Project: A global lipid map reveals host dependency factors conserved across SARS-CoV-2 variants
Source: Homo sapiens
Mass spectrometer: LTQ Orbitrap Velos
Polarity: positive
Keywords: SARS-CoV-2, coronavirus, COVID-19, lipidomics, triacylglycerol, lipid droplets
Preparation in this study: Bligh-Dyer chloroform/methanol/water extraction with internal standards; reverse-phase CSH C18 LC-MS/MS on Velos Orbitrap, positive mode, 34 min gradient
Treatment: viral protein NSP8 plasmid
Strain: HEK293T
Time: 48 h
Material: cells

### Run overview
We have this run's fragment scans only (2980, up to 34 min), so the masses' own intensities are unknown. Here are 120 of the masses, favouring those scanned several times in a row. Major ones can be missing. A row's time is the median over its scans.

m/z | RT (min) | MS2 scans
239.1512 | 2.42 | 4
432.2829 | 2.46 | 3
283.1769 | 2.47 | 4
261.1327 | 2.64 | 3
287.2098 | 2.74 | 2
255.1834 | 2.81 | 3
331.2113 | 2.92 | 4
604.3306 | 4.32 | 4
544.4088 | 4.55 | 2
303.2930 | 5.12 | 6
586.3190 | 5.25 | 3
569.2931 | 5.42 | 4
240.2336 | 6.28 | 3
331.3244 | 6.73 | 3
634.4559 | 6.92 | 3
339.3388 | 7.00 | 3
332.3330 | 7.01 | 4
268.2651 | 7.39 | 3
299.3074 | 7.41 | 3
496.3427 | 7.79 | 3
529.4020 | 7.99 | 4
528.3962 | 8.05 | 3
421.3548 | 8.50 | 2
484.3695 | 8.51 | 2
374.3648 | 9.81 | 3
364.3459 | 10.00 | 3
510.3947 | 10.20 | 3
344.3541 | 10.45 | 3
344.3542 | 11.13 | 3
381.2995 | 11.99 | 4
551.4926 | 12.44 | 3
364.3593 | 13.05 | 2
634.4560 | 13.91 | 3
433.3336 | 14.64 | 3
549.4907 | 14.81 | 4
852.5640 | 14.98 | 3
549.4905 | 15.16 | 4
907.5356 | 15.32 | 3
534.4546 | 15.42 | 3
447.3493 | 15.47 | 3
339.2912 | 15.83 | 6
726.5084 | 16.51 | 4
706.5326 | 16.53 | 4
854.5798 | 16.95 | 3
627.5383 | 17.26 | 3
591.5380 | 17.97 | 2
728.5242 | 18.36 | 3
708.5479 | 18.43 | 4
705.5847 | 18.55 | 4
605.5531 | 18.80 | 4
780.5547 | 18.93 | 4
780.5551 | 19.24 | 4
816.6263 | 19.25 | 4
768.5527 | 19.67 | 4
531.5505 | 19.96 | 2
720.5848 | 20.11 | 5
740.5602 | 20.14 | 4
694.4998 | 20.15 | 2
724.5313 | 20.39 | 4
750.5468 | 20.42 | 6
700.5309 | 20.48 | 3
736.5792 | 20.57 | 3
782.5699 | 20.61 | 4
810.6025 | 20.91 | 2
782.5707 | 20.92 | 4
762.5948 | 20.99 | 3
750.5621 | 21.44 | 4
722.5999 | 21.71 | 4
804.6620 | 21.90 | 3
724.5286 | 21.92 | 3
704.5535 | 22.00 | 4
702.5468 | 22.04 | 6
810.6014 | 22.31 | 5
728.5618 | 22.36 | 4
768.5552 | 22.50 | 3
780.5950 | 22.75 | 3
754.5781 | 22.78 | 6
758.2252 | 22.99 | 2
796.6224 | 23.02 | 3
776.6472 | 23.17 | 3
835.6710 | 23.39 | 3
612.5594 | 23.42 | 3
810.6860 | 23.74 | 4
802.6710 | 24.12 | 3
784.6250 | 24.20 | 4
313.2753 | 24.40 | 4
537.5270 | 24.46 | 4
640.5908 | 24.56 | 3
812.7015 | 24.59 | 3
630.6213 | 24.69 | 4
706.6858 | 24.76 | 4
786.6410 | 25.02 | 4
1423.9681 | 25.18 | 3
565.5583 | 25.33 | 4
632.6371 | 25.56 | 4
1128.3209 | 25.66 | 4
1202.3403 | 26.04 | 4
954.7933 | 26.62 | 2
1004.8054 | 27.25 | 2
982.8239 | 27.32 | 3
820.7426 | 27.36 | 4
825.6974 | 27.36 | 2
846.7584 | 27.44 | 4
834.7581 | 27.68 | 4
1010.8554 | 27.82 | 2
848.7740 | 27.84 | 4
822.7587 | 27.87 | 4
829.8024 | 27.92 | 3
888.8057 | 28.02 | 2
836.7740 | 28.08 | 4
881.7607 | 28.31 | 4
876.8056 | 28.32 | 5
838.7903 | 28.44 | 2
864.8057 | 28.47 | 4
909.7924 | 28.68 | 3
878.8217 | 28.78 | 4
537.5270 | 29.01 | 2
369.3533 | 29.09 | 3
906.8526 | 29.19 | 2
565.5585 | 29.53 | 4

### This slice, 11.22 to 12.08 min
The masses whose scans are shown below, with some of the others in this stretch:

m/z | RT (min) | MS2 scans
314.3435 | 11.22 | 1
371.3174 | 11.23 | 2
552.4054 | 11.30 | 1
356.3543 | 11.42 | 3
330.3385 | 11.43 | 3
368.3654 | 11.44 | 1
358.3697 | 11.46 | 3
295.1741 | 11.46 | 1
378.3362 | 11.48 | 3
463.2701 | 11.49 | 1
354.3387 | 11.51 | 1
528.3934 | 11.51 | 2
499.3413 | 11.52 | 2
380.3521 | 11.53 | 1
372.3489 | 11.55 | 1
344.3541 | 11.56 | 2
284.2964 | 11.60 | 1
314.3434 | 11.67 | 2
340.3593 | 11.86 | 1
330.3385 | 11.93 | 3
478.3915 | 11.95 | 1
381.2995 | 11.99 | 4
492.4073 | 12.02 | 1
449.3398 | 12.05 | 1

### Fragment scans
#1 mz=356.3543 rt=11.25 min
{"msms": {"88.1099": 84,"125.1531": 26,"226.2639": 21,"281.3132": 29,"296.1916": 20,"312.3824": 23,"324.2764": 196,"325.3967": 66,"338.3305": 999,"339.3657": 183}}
Best ion formula, uncertain: C22H46NO2+. Some main peaks are unassigned, so the spectrum may be mixed.

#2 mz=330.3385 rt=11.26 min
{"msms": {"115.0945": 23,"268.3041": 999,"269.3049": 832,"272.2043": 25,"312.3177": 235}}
Best ion formula, uncertain: C20H44NO2+. A better scan would help confirm this. Some main peaks are unassigned, so the spectrum may be mixed.

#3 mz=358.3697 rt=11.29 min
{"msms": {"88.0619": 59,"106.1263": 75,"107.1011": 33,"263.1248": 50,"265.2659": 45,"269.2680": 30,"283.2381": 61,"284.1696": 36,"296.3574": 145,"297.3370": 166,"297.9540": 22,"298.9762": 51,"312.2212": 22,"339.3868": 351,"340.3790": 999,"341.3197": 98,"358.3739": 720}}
Best ion formula, uncertain: C22H48NO2+.

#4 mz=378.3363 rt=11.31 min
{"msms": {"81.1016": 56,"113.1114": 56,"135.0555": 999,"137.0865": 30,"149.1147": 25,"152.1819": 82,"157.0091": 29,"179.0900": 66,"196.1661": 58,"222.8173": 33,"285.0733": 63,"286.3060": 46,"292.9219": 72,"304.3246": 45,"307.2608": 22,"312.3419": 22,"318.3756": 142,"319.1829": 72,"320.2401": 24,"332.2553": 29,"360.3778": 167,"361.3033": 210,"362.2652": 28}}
The ion is C22H45NNaO2+. Another ion of the same compound would help confirm this. Some main peaks are unassigned, so the spectrum may be mixed.

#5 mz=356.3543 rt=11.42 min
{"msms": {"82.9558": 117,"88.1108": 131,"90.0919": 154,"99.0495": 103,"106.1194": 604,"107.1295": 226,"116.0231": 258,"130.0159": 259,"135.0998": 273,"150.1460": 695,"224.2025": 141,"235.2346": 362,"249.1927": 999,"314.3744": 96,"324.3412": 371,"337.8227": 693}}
Best ion formula, uncertain: C22H46NO2+.

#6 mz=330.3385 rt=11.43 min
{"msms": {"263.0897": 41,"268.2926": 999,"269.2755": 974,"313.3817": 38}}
Best ion formula, uncertain: C20H44NO2+. A better scan would help confirm this. Some main peaks are unassigned, so the spectrum may be mixed.

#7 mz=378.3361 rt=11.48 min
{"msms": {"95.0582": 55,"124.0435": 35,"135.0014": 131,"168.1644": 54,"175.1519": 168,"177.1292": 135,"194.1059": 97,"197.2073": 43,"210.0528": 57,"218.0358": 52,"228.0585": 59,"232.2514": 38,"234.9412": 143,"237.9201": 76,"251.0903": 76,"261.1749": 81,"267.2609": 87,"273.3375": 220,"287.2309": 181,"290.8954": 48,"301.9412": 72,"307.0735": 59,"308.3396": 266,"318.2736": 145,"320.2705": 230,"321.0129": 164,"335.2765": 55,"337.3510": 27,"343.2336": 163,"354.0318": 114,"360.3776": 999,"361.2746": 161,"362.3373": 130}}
The ion is C22H45NNaO2+. Another ion of the same compound would help confirm this. Some main peaks are unassigned, so the spectrum may be mixed.

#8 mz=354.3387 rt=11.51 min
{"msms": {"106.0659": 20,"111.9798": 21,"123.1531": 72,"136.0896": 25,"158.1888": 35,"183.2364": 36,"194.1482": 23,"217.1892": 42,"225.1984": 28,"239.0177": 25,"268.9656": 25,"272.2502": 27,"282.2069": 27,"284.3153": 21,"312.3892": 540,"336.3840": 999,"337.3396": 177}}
Best ion formula, uncertain: C22H44NO2+. Some main peaks are unassigned, so the spectrum may be mixed.

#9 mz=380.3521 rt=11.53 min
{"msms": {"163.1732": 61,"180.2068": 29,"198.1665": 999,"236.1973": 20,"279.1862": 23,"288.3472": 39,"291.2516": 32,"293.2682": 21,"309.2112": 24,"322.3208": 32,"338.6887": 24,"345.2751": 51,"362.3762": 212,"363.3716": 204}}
Best ion formula, uncertain: C22H47NNaO2+. Another ion of the same compound would help confirm this. Some main peaks are unassigned, so the spectrum may be mixed.

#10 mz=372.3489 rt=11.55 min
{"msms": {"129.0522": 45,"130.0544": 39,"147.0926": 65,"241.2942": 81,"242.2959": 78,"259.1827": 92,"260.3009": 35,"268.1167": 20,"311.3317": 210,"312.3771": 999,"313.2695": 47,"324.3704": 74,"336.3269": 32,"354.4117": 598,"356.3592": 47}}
Best ion formula, uncertain: C22H46NO3+. Some main peaks are unassigned, so the spectrum may be mixed.

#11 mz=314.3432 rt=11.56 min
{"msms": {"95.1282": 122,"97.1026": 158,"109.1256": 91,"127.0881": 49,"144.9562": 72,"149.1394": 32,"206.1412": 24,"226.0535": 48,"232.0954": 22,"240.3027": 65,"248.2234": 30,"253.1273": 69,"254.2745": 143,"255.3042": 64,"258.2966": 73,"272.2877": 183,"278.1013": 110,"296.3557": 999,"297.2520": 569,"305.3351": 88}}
Best ion formula, uncertain: C20H44NO+. A better scan would help confirm this. Some main peaks are unassigned, so the spectrum may be mixed.

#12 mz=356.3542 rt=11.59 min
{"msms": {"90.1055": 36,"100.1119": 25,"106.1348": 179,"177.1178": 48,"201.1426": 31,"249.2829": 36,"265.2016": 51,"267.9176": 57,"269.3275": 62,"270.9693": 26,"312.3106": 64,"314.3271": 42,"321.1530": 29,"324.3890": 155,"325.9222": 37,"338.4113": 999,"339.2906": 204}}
Best ion formula, uncertain: C22H46NO2+. Some main peaks are unassigned, so the spectrum may be mixed.

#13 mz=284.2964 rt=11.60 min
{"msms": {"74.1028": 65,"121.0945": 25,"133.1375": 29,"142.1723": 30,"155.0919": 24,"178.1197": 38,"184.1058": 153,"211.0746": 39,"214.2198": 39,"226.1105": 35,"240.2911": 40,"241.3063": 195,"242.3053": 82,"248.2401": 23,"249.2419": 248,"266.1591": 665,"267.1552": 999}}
Best ion formula, uncertain: C18H38NO+. A better scan would help confirm this. Some main peaks are unassigned, so the spectrum may be mixed.

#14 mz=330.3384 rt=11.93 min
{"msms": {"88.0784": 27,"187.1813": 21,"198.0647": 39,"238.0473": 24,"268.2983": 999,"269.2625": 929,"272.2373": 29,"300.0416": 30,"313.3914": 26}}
Best ion formula, uncertain: C20H44NO2+.

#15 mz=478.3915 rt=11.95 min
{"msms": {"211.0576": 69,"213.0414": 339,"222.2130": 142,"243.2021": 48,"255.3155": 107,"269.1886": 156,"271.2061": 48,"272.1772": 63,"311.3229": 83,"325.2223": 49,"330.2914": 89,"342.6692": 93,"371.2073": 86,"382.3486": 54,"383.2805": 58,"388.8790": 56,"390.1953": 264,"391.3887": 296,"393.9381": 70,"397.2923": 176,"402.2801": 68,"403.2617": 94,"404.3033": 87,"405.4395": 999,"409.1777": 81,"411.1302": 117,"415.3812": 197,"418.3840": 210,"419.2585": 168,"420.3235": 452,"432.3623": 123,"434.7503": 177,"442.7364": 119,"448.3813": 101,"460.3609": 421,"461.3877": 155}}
Best ion formula, uncertain: C29H52NO4+. Some main peaks are unassigned, so the spectrum may be mixed.

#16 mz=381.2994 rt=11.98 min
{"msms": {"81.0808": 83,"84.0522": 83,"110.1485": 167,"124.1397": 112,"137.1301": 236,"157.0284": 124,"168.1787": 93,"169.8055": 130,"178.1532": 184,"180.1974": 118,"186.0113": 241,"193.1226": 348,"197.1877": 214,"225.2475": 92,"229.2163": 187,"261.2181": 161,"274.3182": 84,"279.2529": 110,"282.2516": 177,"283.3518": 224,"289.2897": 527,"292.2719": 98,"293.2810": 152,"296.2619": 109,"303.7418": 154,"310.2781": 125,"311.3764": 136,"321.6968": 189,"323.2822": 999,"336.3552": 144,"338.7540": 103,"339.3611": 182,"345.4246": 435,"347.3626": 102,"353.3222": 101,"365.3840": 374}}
Best ion formula, uncertain: C21H42NaO4+. Another ion of the same compound would help confirm this. Some main peaks are unassigned, so the spectrum may be mixed.

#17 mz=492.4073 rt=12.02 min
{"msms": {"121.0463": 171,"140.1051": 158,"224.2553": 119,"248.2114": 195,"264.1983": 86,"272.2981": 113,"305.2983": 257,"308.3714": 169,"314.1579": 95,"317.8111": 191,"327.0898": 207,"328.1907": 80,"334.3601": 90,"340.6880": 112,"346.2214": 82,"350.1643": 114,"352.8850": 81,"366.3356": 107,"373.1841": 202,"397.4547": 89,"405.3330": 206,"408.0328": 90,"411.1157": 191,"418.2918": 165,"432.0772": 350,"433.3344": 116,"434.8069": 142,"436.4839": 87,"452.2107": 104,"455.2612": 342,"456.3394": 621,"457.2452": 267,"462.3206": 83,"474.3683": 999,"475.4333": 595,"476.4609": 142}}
Best ion formula, uncertain: C30H54NO4+. A better scan would help confirm this. Some main peaks are unassigned, so the spectrum may be mixed.

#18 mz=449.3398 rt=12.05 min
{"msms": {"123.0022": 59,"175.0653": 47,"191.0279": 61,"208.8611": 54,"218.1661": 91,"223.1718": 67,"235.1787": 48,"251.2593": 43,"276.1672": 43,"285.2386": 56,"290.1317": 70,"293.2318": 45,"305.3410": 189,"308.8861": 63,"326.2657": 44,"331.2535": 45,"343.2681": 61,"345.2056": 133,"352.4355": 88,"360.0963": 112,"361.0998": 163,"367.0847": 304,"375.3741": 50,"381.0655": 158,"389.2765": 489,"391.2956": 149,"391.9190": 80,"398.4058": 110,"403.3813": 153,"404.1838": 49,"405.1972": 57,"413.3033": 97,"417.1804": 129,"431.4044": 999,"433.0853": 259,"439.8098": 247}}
Best ion formula, uncertain: C26H45N2O4+. A better scan would help confirm this. Some main peaks are unassigned, so the spectrum may be mixed.

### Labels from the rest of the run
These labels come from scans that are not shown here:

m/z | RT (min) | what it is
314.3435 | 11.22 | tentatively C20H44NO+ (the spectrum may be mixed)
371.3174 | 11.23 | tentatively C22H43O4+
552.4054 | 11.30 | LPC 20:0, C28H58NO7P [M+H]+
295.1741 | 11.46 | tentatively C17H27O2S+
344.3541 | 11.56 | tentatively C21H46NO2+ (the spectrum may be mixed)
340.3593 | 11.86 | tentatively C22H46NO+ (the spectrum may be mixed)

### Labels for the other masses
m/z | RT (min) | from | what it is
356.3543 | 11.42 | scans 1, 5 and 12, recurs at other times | tentatively C22H46NO2+ (the spectrum may be mixed) (perhaps background, or a peak's tail)
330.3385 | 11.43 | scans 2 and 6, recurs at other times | tentatively C20H44NO2+ (the spectrum may be mixed) (perhaps background, or a peak's tail)
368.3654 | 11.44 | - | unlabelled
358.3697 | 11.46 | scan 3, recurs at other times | tentatively C22H48NO2+ (perhaps background, or a peak's tail)
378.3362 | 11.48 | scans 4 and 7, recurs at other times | probably C22H45NNaO2+ (the spectrum may be mixed) (perhaps background, or a peak's tail)
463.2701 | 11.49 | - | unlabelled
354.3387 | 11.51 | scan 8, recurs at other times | tentatively C22H44NO2+ (the spectrum may be mixed) (perhaps background, or a peak's tail)
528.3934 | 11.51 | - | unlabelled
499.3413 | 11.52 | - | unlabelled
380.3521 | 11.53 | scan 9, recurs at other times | tentatively C22H47NNaO2+ (the spectrum may be mixed) (perhaps background, or a peak's tail)
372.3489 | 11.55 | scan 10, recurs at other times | tentatively C22H46NO3+ (the spectrum may be mixed) (perhaps background, or a peak's tail)
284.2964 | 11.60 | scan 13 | tentatively C18H38NO+ (the spectrum may be mixed)
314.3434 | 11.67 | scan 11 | tentatively C20H44NO+ (the spectrum may be mixed)
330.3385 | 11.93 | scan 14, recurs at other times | tentatively C20H44NO2+ (perhaps background, or a peak's tail)
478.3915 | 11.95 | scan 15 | tentatively C29H52NO4+ (the spectrum may be mixed)
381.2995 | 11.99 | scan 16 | tentatively C21H42NaO4+ (the spectrum may be mixed)
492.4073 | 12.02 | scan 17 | tentatively C30H54NO4+ (the spectrum may be mixed)
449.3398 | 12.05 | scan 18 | tentatively C26H45N2O4+ (the spectrum may be mixed)